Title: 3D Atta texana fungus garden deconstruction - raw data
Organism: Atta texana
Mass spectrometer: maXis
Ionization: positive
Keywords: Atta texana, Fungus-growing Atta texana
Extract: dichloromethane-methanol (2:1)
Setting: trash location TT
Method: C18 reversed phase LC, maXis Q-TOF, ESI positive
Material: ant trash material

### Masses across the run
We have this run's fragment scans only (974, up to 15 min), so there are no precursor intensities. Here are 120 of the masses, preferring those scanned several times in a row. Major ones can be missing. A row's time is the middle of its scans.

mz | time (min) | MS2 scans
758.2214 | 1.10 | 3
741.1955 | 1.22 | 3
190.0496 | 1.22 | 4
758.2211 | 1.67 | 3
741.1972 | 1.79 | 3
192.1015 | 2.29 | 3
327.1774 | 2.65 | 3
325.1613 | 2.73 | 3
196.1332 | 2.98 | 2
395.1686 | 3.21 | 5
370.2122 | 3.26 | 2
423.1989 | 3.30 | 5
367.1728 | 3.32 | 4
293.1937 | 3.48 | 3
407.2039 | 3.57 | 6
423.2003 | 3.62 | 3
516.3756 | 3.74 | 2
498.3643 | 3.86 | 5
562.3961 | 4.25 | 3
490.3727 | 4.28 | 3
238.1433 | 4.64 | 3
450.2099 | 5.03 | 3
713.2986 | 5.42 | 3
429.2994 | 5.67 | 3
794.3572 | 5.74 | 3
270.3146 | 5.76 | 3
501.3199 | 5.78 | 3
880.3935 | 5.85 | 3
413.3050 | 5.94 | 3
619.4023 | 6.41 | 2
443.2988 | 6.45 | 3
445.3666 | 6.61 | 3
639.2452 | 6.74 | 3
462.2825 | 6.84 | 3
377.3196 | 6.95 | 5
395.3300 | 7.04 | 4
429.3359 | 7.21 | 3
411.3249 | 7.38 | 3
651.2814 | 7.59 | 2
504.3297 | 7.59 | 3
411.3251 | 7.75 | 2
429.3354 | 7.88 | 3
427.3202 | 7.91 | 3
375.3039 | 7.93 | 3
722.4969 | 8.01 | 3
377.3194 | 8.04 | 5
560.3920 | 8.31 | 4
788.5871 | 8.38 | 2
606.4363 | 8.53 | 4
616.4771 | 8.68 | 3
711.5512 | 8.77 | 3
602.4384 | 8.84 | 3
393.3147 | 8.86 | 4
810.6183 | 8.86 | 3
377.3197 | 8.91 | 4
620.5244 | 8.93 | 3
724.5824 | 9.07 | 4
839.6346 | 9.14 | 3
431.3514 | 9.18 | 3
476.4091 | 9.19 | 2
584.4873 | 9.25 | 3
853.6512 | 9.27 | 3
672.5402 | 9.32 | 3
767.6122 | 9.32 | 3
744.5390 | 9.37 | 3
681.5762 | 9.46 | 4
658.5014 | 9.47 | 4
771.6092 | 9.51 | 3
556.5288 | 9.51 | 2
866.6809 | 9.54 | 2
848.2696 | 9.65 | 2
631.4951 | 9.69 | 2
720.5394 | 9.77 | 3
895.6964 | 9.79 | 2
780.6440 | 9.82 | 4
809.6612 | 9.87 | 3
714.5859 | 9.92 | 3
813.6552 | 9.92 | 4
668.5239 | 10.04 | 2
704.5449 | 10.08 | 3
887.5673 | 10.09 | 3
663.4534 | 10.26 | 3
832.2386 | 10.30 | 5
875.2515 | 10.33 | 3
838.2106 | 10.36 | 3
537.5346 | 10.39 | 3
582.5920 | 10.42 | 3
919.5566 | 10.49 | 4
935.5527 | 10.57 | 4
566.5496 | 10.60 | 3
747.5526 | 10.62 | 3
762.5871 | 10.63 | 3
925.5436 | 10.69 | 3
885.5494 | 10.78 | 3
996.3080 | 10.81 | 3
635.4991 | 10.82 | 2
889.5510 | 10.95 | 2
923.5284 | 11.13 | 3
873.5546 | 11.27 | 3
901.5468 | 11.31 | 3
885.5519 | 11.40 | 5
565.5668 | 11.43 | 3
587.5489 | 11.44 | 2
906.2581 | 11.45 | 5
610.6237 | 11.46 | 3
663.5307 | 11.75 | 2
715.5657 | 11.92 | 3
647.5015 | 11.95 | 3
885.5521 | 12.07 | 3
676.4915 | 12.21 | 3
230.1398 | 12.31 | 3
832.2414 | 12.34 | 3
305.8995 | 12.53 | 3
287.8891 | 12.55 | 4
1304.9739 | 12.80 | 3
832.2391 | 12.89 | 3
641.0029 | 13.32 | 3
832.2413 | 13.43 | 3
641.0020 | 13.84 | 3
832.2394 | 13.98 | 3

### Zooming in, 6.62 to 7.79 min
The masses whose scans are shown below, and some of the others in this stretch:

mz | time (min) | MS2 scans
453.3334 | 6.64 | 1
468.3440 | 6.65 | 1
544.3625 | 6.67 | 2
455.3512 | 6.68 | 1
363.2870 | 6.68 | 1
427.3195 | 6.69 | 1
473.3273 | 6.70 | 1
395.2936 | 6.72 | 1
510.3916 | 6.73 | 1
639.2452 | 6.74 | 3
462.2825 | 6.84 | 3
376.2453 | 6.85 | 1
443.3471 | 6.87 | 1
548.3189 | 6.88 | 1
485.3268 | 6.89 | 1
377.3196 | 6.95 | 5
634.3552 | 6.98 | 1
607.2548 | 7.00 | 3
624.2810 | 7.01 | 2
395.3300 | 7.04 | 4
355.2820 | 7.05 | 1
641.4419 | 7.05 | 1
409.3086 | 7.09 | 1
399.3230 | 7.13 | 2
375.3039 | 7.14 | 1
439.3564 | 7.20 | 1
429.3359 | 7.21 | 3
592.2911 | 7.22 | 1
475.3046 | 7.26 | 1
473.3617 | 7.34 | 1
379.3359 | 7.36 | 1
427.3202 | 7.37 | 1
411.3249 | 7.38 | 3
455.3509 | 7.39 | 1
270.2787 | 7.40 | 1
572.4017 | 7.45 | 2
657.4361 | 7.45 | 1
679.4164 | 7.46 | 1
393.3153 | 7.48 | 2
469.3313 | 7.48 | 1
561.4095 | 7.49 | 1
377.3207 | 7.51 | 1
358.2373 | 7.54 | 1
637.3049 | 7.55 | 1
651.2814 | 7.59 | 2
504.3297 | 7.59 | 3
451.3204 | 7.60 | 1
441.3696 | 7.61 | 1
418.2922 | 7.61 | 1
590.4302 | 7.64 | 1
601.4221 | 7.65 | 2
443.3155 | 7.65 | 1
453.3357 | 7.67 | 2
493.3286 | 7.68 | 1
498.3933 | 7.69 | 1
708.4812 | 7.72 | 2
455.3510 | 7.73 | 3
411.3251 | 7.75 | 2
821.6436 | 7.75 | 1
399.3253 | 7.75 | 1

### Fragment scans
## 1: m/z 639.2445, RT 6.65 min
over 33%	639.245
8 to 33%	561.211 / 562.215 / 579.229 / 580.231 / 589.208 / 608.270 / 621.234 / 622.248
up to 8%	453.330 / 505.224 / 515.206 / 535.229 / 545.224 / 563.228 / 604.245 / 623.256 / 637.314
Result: Ion C35H35N4O8+, likely [M+H]+ of C35H34N4O8; structure open. Estimated probability 0.88. Likely class: Tetrapyrroles and derivatives.
Peaks:
  m/z 561.211 C33H29N4O5+ (C2H6O3 lost)
  m/z 562.215 C30H32N3O8+ (C5H3N lost)
  m/z 563.228 C33H31N4O5+ (C2H4O3 lost)
  m/z 589.208 C34H29N4O6+
  m/z 621.234 C35H33N4O7+ (H2O lost)
  m/z 639.245 precursor

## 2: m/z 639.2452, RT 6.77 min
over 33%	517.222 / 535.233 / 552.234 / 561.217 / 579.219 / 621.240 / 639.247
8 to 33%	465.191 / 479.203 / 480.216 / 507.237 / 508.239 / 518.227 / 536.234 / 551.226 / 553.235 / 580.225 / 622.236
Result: Ion C35H35N4O8+, likely [M+H]+ of C35H34N4O8; structure open.

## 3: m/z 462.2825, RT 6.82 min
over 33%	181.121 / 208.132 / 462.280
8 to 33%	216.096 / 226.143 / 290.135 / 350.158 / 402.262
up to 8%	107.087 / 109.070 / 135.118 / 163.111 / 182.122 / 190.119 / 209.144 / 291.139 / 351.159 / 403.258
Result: Tentative composition C24H41NNaO6+. Estimated probability 0.60.
Peaks:
  m/z 163.111 C11H15O+
  m/z 181.121 C11H17O2+
  m/z 190.119 C10H17NNaO+
  m/z 208.132 C12H18NO2+
  m/z 226.143 C12H20NO3+
  m/z 290.135 C14H21NNaO4+ (C10H20O2 lost)
  m/z 350.158 C16H25NNaO6+ (C8H16 lost)
  m/z 402.262 C22H37NNaO4+ (C2H4O2 lost)
  m/z 462.280 precursor

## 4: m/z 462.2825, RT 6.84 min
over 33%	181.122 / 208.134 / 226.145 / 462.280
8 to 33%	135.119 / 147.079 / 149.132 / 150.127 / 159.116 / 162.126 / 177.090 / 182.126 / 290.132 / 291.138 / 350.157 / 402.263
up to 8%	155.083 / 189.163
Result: Tentative composition C24H41NNaO6+. Estimated probability 0.60.
Peaks:
  m/z 147.079 C10H11O+
  m/z 149.132 C11H17+
  m/z 150.127 C10H16N+
  m/z 162.126 C9H17NNa+
  m/z 181.122 C11H17O2+
  m/z 189.163 C14H21+
  m/z 208.134 C12H18NO2+
  m/z 350.157 C16H25NNaO6+ (C8H16 lost)
  m/z 462.280 precursor

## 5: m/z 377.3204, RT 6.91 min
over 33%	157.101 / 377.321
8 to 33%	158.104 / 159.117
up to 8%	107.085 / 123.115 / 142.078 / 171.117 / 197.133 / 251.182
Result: Tentative composition C28H41+. Estimated probability 0.75.
Peaks:
  m/z 107.085 C8H11+
  m/z 157.101 C12H13+
  m/z 159.117 C12H15+
  m/z 171.117 C13H15+
  m/z 377.321 precursor

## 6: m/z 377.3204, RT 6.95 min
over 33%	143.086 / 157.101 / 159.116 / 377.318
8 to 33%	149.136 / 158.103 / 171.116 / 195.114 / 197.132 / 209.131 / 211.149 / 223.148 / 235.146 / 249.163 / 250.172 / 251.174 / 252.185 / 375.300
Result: Tentative composition C28H41+. Estimated probability 0.60.
Peaks:
  m/z 143.086 C11H11+
  m/z 157.101 C12H13+
  m/z 159.116 C12H15+
  m/z 171.116 C13H15+
  m/z 197.132 C15H17+ (C13H24 lost)
  m/z 211.149 C16H19+ (C12H22 lost)
  m/z 223.148 C17H19+ (C11H22 lost)
  m/z 249.163 C19H21+ (C9H20 lost)
  m/z 250.172 C19H22+•
  m/z 377.318 precursor

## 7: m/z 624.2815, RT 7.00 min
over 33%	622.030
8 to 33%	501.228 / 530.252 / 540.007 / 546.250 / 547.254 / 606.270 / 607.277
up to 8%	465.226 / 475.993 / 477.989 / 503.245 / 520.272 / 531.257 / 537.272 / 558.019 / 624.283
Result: Tentative composition C35H38N5O6+. This ion alone may not settle the call. Much of the strong signal is not assigned to this ion.

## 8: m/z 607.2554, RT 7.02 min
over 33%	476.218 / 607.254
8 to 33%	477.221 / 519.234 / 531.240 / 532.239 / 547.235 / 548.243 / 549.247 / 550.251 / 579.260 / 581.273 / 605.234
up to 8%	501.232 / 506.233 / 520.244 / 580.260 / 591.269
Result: Tentative composition C35H35N4O6+. A better scan would help confirm this. Estimated probability 0.82.
Peaks:
  m/z 476.218 C27H30N3O5+ (C8H5NO lost)
  m/z 506.233 C33H32NO4+ (C2H3N3O2 lost)
  m/z 531.240 C33H31N4O3+ (C2H4O3 lost)
  m/z 547.235 C33H31N4O4+ (C2H4O2 lost)
  m/z 549.247 C33H33N4O4+ (C2H2O2 lost)
  m/z 579.260 C34H35N4O5+ (CO lost)
  m/z 607.254 precursor

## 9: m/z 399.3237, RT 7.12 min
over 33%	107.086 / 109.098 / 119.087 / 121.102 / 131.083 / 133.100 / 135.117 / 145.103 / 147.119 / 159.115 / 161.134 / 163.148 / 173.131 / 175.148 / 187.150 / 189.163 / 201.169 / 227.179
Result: Ion formula C27H43O2+; adduct and structure open. A better scan would help confirm this.

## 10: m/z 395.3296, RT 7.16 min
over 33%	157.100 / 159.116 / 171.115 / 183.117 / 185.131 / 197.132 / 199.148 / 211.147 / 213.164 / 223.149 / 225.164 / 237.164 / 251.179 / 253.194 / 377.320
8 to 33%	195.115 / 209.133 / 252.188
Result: Ion formula C28H43O+; adduct and structure open. Estimated probability 1.00. Likely class: Steroids and steroid derivatives.
Peaks:
  m/z 159.116 C12H15+
  m/z 183.117 C14H15+
  m/z 185.131 C14H17+
  m/z 197.132 C15H17+ (C13H26O lost)
  m/z 199.148 C15H19+ (C13H24O lost)
  m/z 209.133 C16H17+ (C12H26O lost)
  m/z 211.147 C16H19+ (C12H24O lost)
  m/z 213.164 C16H21+ (C12H22O lost)
  m/z 225.164 C17H21+ (C11H22O lost)
  m/z 237.164 C18H21+ (C10H22O lost)
  m/z 251.179 C19H23+ (C9H20O lost)
  m/z 252.188 C19H24+•
  m/z 253.194 C19H25+ (C9H18O lost)
  m/z 377.320 C28H41+ (H2O lost)
Ranked candidates:
  Cerevisterol, CC(C)C(C)C=CC(C)C1CCC2C3=CC(O)C4(O)CC(O)CCC4(C)C3CCC21C as [M+H-2H2O]+ (16%)
  ergosta-5,7,22,24(28)-tetraen-3beta-ol, C=C(C=CC(C)C1CCC2C3=CC=C4CC(O)CCC4(C)C3CCC21C)C(C)C as [M+H]+ (14%)
  2beta,3beta,12alpha-trihydroxyergosta-7,22-diene, CC(C)C(C)C=CC(C)C1CCC2C3=CCC4CC(O)C(O)CC4(C)C3CC(O)C21C as [M+H-2H2O]+ (6%)
  none of these (64%)

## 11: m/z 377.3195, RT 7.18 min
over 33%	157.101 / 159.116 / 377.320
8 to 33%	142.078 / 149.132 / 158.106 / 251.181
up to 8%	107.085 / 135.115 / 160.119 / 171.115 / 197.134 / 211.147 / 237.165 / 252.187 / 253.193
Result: Tentative composition C28H41+. Estimated probability 0.75.
Peaks:
  m/z 107.085 C8H11+
  m/z 149.132 C11H17+
  m/z 157.101 C12H13+
  m/z 159.116 C12H15+
  m/z 211.147 C16H19+ (C12H22 lost)
  m/z 377.320 precursor

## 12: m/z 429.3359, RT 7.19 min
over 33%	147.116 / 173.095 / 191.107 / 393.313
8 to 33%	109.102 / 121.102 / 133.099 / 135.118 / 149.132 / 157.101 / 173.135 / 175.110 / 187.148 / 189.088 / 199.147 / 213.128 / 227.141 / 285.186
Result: Ion formula C28H45O3+; adduct and structure open. A better scan would help confirm this. Estimated probability 0.96.
Peaks:
  m/z 109.102 C8H13+
  m/z 147.116 C11H15+
  m/z 149.132 C11H17+
  m/z 157.101 C12H13+
  m/z 173.095 C12H13O+
  m/z 187.148 C14H19+
  m/z 191.107 C12H15O2+
  m/z 393.313 C28H41O+ (2 H2O lost)

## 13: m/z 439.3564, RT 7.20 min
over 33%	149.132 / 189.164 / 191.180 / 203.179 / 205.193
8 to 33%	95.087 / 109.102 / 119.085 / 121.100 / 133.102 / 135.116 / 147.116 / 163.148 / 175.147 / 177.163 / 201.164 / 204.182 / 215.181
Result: Ion formula C30H47O2+; adduct and structure open. Estimated probability 1.00. Likely class: Prenol lipids.
Peaks:
  m/z 109.102 C8H13+
  m/z 119.085 C9H11+
  m/z 121.100 C9H13+
  m/z 147.116 C11H15+
  m/z 149.132 C11H17+
  m/z 163.148 C12H19+
  m/z 175.147 C13H19+
  m/z 177.163 C13H21+
  m/z 189.164 C14H21+
  m/z 191.180 C14H23+
  m/z 201.164 C15H21+
  m/z 203.179 C15H23+

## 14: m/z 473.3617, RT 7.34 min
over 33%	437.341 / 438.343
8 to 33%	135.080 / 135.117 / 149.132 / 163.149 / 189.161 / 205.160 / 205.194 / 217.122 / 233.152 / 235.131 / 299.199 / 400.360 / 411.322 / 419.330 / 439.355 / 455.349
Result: Ion C30H49O4+, likely [M+H]+ of C30H48O4; structure open. Estimated probability 0.96.
Peaks:
  m/z 135.080 C9H11O+
  m/z 135.117 C10H15+
  m/z 149.132 C11H17+
  m/z 205.194 C15H25+
  m/z 217.122 C14H17O2+
  m/z 299.199 C20H27O2+ (C10H22O2 lost)
  m/z 419.330 C30H43O+ (3 H2O lost)
  m/z 437.341 C30H45O2+ (2 H2O lost)

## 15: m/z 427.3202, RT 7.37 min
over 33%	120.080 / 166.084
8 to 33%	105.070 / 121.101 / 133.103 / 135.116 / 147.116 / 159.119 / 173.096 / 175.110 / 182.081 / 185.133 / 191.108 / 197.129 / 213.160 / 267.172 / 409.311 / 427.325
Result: Neutral losses: H2O to 409.311. Small ions: 147.116 C11H15+, 121.101 C9H13+, 120.080 C8H10N+, 105.070 C8H9+. Commonly read as 120.080 (phenylalanine immonium), though other structures fit. No formula scored well. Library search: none.

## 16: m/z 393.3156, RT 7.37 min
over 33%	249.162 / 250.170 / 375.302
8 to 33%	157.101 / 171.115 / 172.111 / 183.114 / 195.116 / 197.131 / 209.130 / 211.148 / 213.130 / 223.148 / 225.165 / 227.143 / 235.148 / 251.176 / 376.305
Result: Tentative composition C28H41O+. This ion alone may not settle the call.

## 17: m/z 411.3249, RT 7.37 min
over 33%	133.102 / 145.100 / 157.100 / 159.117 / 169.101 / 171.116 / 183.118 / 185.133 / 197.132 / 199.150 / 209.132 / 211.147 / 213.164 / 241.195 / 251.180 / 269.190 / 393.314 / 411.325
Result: Ion formula C28H43O2+; adduct and structure open. Estimated probability 0.99.
Peaks:
  m/z 133.102 C10H13+
  m/z 159.117 C12H15+
  m/z 169.101 C13H13+
  m/z 171.116 C13H15+
  m/z 185.133 C14H17+
  m/z 197.132 C15H17+
  m/z 209.132 C16H17+
  m/z 213.164 C16H21+ (C12H22O2 lost)
  m/z 241.195 C18H25+ (C10H18O2 lost)
  m/z 251.180 C19H23+ (C9H20O2 lost)
  m/z 269.190 C19H25O+ (C9H18O lost)
  m/z 393.314 C28H41O+ (H2O lost)
  m/z 411.325 precursor

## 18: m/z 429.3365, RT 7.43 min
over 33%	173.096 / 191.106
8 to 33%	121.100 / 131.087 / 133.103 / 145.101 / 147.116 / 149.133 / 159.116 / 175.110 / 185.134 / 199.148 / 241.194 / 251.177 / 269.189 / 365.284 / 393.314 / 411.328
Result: Ion C28H45O3+, likely [M+H]+ of C28H44O3; structure open. Estimated probability 0.73.
Peaks:
  m/z 145.101 C11H13+
  m/z 149.133 C11H17+
  m/z 159.116 C12H15+
  m/z 173.096 C12H13O+
  m/z 191.106 C12H15O2+
  m/z 199.148 C15H19+
  m/z 241.194 C18H25+ (C10H20O3 lost)
  m/z 269.189 C19H25O+ (C9H20O2 lost)
  m/z 365.284 C26H37O+
  m/z 393.314 C28H41O+ (2 H2O lost)
Ranked candidates for C28H44O3 [M+H]+:
  Ergosterol peroxide, CC(C)C(C)C=CC(C)C1CCC2C1(C)CCC1C23C=CC2(CC(O)CCC12C)OO3 (24%)
  3beta,5alpha-dihydroxyergosta-7,22-dien-6-one, CC(C)C(C)C=CC(C)C1CCC2C3=CC(=O)C4(O)CC(O)CCC4(C)C3CCC21C (22%)
  Ananstrep C, CC(C)C(C)C=CC(C)C1CCC2C3=C(CCC21C)C1(C)CCC(O)CC12OC2C3O (7%)
  none of these (47%)

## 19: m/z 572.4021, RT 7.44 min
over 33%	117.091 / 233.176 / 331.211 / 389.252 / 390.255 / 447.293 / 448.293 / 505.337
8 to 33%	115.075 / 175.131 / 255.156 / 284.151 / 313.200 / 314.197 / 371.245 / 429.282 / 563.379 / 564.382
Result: No formula scored well. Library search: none.

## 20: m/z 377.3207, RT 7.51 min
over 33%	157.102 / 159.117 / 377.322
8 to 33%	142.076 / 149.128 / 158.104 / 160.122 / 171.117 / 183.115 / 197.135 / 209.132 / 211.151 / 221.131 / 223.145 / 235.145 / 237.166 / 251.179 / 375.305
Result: Small ions: 171.117 C13H15+, 159.117 C12H15+, 157.102 C12H13+, 149.128 C6H17N2O2+. Tentative formulas, best first: C28H41+, score 0.37. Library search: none.

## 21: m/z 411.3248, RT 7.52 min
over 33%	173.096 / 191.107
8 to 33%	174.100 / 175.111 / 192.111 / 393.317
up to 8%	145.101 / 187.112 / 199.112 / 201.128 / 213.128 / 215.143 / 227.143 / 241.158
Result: Ion formula C28H43O2+; adduct and structure open. Estimated probability 1.00. Likely class: Steroids and steroid derivatives.
Peaks:
  m/z 145.101 C11H13+
  m/z 173.096 C12H13O+
  m/z 175.111 C12H15O+
  m/z 187.112 C13H15O+
  m/z 191.107 C12H15O2+
  m/z 199.112 C14H15O+
  m/z 201.128 C14H17O+
  m/z 213.128 C15H17O+ (C13H26O lost)
  m/z 215.143 C15H19O+ (C13H24O lost)
  m/z 227.143 C16H19O+ (C12H24O lost)
  m/z 241.158 C17H21O+ (C11H22O lost)
  m/z 393.317 C28H41O+ (H2O lost)

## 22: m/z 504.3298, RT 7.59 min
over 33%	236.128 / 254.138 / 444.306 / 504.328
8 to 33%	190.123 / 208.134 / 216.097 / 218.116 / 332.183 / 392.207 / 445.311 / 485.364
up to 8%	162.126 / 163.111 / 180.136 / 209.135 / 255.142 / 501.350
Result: Tentative composition C27H47NNaO6+. Estimated probability 0.61.
Peaks:
  m/z 162.126 C9H17NNa+
  m/z 163.111 C11H15O+
  m/z 180.136 C9H19NNaO+
  m/z 218.116 C13H16NO2+
  m/z 236.128 C13H18NO3+
  m/z 254.138 C13H20NO4+
  m/z 332.183 C17H27NNaO4+ (C10H20O2 lost)
  m/z 444.306 C25H43NNaO4+ (C2H4O2 lost)
  m/z 504.328 precursor

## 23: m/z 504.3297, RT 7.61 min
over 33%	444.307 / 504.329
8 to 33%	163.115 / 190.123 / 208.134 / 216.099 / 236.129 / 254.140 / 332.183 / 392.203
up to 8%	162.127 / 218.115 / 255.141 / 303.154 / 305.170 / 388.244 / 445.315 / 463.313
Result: Tentative composition C27H47NNaO6+. Estimated probability 0.61.
Peaks:
  m/z 162.127 C11H16N+
  m/z 190.123 C12H16NO+
  m/z 208.134 C12H18NO2+
  m/z 216.099 C11H15NNaO2+
  m/z 218.115 C11H17NNaO2+
  m/z 236.129 C13H18NO3+
  m/z 332.183 C17H27NNaO4+ (C10H20O2 lost)
  m/z 388.244 C21H35NNaO4+ (C6H12O2 lost)
  m/z 392.203 C19H31NNaO6+ (C8H16 lost)
  m/z 444.307 C25H43NNaO4+ (C2H4O2 lost)
  m/z 445.315 C25H44NNaO4+•
  m/z 504.329 precursor

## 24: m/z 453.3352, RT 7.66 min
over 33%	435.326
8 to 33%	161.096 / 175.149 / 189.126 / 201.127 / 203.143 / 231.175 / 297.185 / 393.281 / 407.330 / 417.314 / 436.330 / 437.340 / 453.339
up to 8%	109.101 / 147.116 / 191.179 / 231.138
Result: Ion formula C30H45O3+; adduct and structure open. Estimated probability 1.00.
Peaks:
  m/z 109.101 C8H13+
  m/z 147.116 C11H15+
  m/z 161.096 C11H13O+
  m/z 191.179 C14H23+
  m/z 201.127 C14H17O+
  m/z 203.143 C14H19O+
  m/z 231.138 C15H19O2+
  m/z 231.175 C16H23O+
  m/z 297.185 C20H25O2+ (C10H20O lost)
  m/z 407.330 C29H43O+ (CH2O2 lost)
  m/z 417.314 C30H41O+ (2 H2O lost)
  m/z 435.326 C30H43O2+ (H2O lost)
  m/z 453.339 precursor

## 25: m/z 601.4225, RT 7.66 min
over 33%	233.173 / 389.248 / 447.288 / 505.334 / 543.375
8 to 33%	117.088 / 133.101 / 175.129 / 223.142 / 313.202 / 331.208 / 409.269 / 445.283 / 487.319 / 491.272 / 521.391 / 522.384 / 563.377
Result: Tentative composition C40H57O4+. A better scan would help confirm this. Much of the strong signal is not assigned to this ion.

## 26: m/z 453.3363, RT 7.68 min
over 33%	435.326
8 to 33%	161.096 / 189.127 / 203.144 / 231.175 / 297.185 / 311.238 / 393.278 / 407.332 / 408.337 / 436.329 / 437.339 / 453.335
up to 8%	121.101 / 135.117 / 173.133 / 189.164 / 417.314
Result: Ion C30H45O3+, likely [M+H]+ of C30H44O3; structure open. Estimated probability 0.87.
Peaks:
  m/z 121.101 C9H13+
  m/z 135.117 C10H15+
  m/z 161.096 C11H13O+
  m/z 173.133 C13H17+
  m/z 189.127 C13H17O+
  m/z 189.164 C14H21+
  m/z 203.144 C14H19O+
  m/z 231.175 C16H23O+
  m/z 297.185 C20H25O2+ (C10H20O lost)
  m/z 311.238 C22H31O+ (C8H14O2 lost)
  m/z 393.278 C27H37O2+ (C3H8O lost)
  m/z 407.332 C29H43O+ (CH2O2 lost)
  m/z 417.314 C30H41O+ (2 H2O lost)
  m/z 435.326 C30H43O2+ (H2O lost)
  m/z 453.335 precursor

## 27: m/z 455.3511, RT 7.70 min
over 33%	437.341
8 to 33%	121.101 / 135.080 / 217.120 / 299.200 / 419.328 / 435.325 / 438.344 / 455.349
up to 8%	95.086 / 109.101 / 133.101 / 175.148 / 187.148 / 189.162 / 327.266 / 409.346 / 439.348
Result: Ion C30H47O3+, likely [M+H]+ of C30H46O3; structure open. Estimated probability 0.77.
Peaks:
  m/z 95.086 C7H11+
  m/z 109.101 C8H13+
  m/z 121.101 C9H13+
  m/z 133.101 C10H13+
  m/z 135.080 C9H11O+
  m/z 175.148 C13H19+
  m/z 187.148 C14H19+
  m/z 299.200 C20H27O2+ (C10H20O lost)
  m/z 409.346 C29H45O+ (CH2O2 lost)
  m/z 419.328 C30H43O+ (2 H2O lost)
  m/z 437.341 C30H45O2+ (H2O lost)
  m/z 455.349 precursor

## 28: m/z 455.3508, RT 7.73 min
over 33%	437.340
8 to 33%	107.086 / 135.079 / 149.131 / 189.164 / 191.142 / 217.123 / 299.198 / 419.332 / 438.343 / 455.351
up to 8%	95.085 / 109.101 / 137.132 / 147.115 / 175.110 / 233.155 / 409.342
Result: Ion formula C30H47O3+; adduct and structure open. Estimated probability 1.00.
Peaks:
  m/z 95.085 C7H11+
  m/z 107.086 C8H11+
  m/z 109.101 C8H13+
  m/z 137.132 C10H17+
  m/z 149.131 C11H17+
  m/z 189.164 C14H21+
  m/z 217.123 C14H17O2+
  m/z 419.332 C30H43O+ (2 H2O lost)
  m/z 437.340 C30H45O2+ (H2O lost)
  m/z 455.351 precursor

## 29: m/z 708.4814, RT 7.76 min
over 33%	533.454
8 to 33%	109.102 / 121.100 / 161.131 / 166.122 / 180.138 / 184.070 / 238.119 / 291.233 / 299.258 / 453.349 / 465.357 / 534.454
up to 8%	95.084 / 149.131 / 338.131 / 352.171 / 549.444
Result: Tentative formulas, best first: C36H71NO10P+, score 0.58. If C36H71NO10P+: peaks explained: 549.444 C34H62O3P+, 534.454 C33H60NO4+, 533.454 C34H61O4+, 465.357 C28H49O5+, 453.349 C27H50O3P+, 299.258 C18H35O3+, 291.233 C19H31O2+, 238.119 C9H21NO4P+, 180.138 C11H18NO+, 166.122 C10H16NO+, 121.100 C9H13+, 109.102 C8H13+. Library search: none.

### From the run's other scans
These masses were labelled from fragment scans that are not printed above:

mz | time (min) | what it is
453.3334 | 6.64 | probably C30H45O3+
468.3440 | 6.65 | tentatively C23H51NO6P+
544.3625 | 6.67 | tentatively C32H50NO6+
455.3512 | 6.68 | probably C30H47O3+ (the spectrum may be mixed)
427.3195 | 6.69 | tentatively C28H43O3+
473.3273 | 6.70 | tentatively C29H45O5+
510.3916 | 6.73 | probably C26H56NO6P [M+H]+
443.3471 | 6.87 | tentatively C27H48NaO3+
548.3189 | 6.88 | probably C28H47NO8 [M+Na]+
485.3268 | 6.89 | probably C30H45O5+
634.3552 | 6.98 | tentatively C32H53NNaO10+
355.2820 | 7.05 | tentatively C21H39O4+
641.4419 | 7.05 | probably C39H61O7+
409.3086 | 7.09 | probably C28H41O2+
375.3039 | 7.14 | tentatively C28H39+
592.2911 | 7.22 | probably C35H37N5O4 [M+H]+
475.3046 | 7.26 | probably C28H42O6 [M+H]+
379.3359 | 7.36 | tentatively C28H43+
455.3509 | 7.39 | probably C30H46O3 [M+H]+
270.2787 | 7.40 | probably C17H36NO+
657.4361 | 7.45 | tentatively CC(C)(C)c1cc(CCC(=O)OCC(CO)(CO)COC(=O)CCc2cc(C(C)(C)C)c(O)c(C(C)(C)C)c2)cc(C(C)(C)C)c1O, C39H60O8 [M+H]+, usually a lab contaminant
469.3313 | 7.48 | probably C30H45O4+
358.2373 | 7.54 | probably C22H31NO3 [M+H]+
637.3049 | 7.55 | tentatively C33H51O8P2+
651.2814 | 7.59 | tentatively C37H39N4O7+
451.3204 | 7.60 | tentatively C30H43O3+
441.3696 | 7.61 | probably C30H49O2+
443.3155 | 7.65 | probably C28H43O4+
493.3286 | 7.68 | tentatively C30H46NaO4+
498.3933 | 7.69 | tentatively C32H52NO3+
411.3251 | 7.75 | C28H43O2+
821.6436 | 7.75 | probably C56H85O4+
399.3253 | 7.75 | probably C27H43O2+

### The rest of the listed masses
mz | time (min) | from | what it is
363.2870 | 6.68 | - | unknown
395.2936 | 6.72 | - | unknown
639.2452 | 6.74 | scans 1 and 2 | probably C35H34N4O8 [M+H]+
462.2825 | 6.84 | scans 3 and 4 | tentatively C24H41NNaO6+
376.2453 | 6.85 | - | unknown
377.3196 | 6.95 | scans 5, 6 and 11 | tentatively C28H41+
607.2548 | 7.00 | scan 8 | tentatively C35H35N4O6+
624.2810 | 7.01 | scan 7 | tentatively C35H38N5O6+ (the spectrum may be mixed)
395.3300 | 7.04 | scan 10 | C28H43O+
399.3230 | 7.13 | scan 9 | probably C27H43O2+
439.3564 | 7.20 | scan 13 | C30H47O2+
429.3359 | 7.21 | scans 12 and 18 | probably C28H44O3 [M+H]+
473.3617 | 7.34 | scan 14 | probably C30H48O4 [M+H]+
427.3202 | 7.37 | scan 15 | unknown
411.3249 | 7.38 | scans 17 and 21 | C28H43O2+
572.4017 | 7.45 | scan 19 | unknown
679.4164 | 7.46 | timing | probably [M+Na]+ of the molecule that gives 657.4361 (C39H60O8), usually a lab contaminant
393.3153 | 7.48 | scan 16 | tentatively C28H41O+
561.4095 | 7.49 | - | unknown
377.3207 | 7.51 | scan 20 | unknown
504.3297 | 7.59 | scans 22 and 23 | tentatively C27H47NNaO6+
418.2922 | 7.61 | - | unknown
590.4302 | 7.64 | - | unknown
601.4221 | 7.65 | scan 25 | tentatively C40H57O4+ (the spectrum may be mixed)
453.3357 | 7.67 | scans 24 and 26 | probably C30H44O3 [M+H]+
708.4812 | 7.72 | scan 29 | unknown
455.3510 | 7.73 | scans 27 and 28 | probably C30H46O3 [M+H]+

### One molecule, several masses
- At 7.45 min, 2 masses probably come from one molecule, tentatively CC(C)(C)c1cc(CCC(=O)OCC(CO)(CO)COC(=O)CCc2cc(C(C)(C)C)c(O)c(C(C)(C)C)c2)cc(C(C)(C)C)c1O (C39H60O8), usually a lab contaminant: 657.4361 [M+H]+ and 679.4164 [M+Na]+.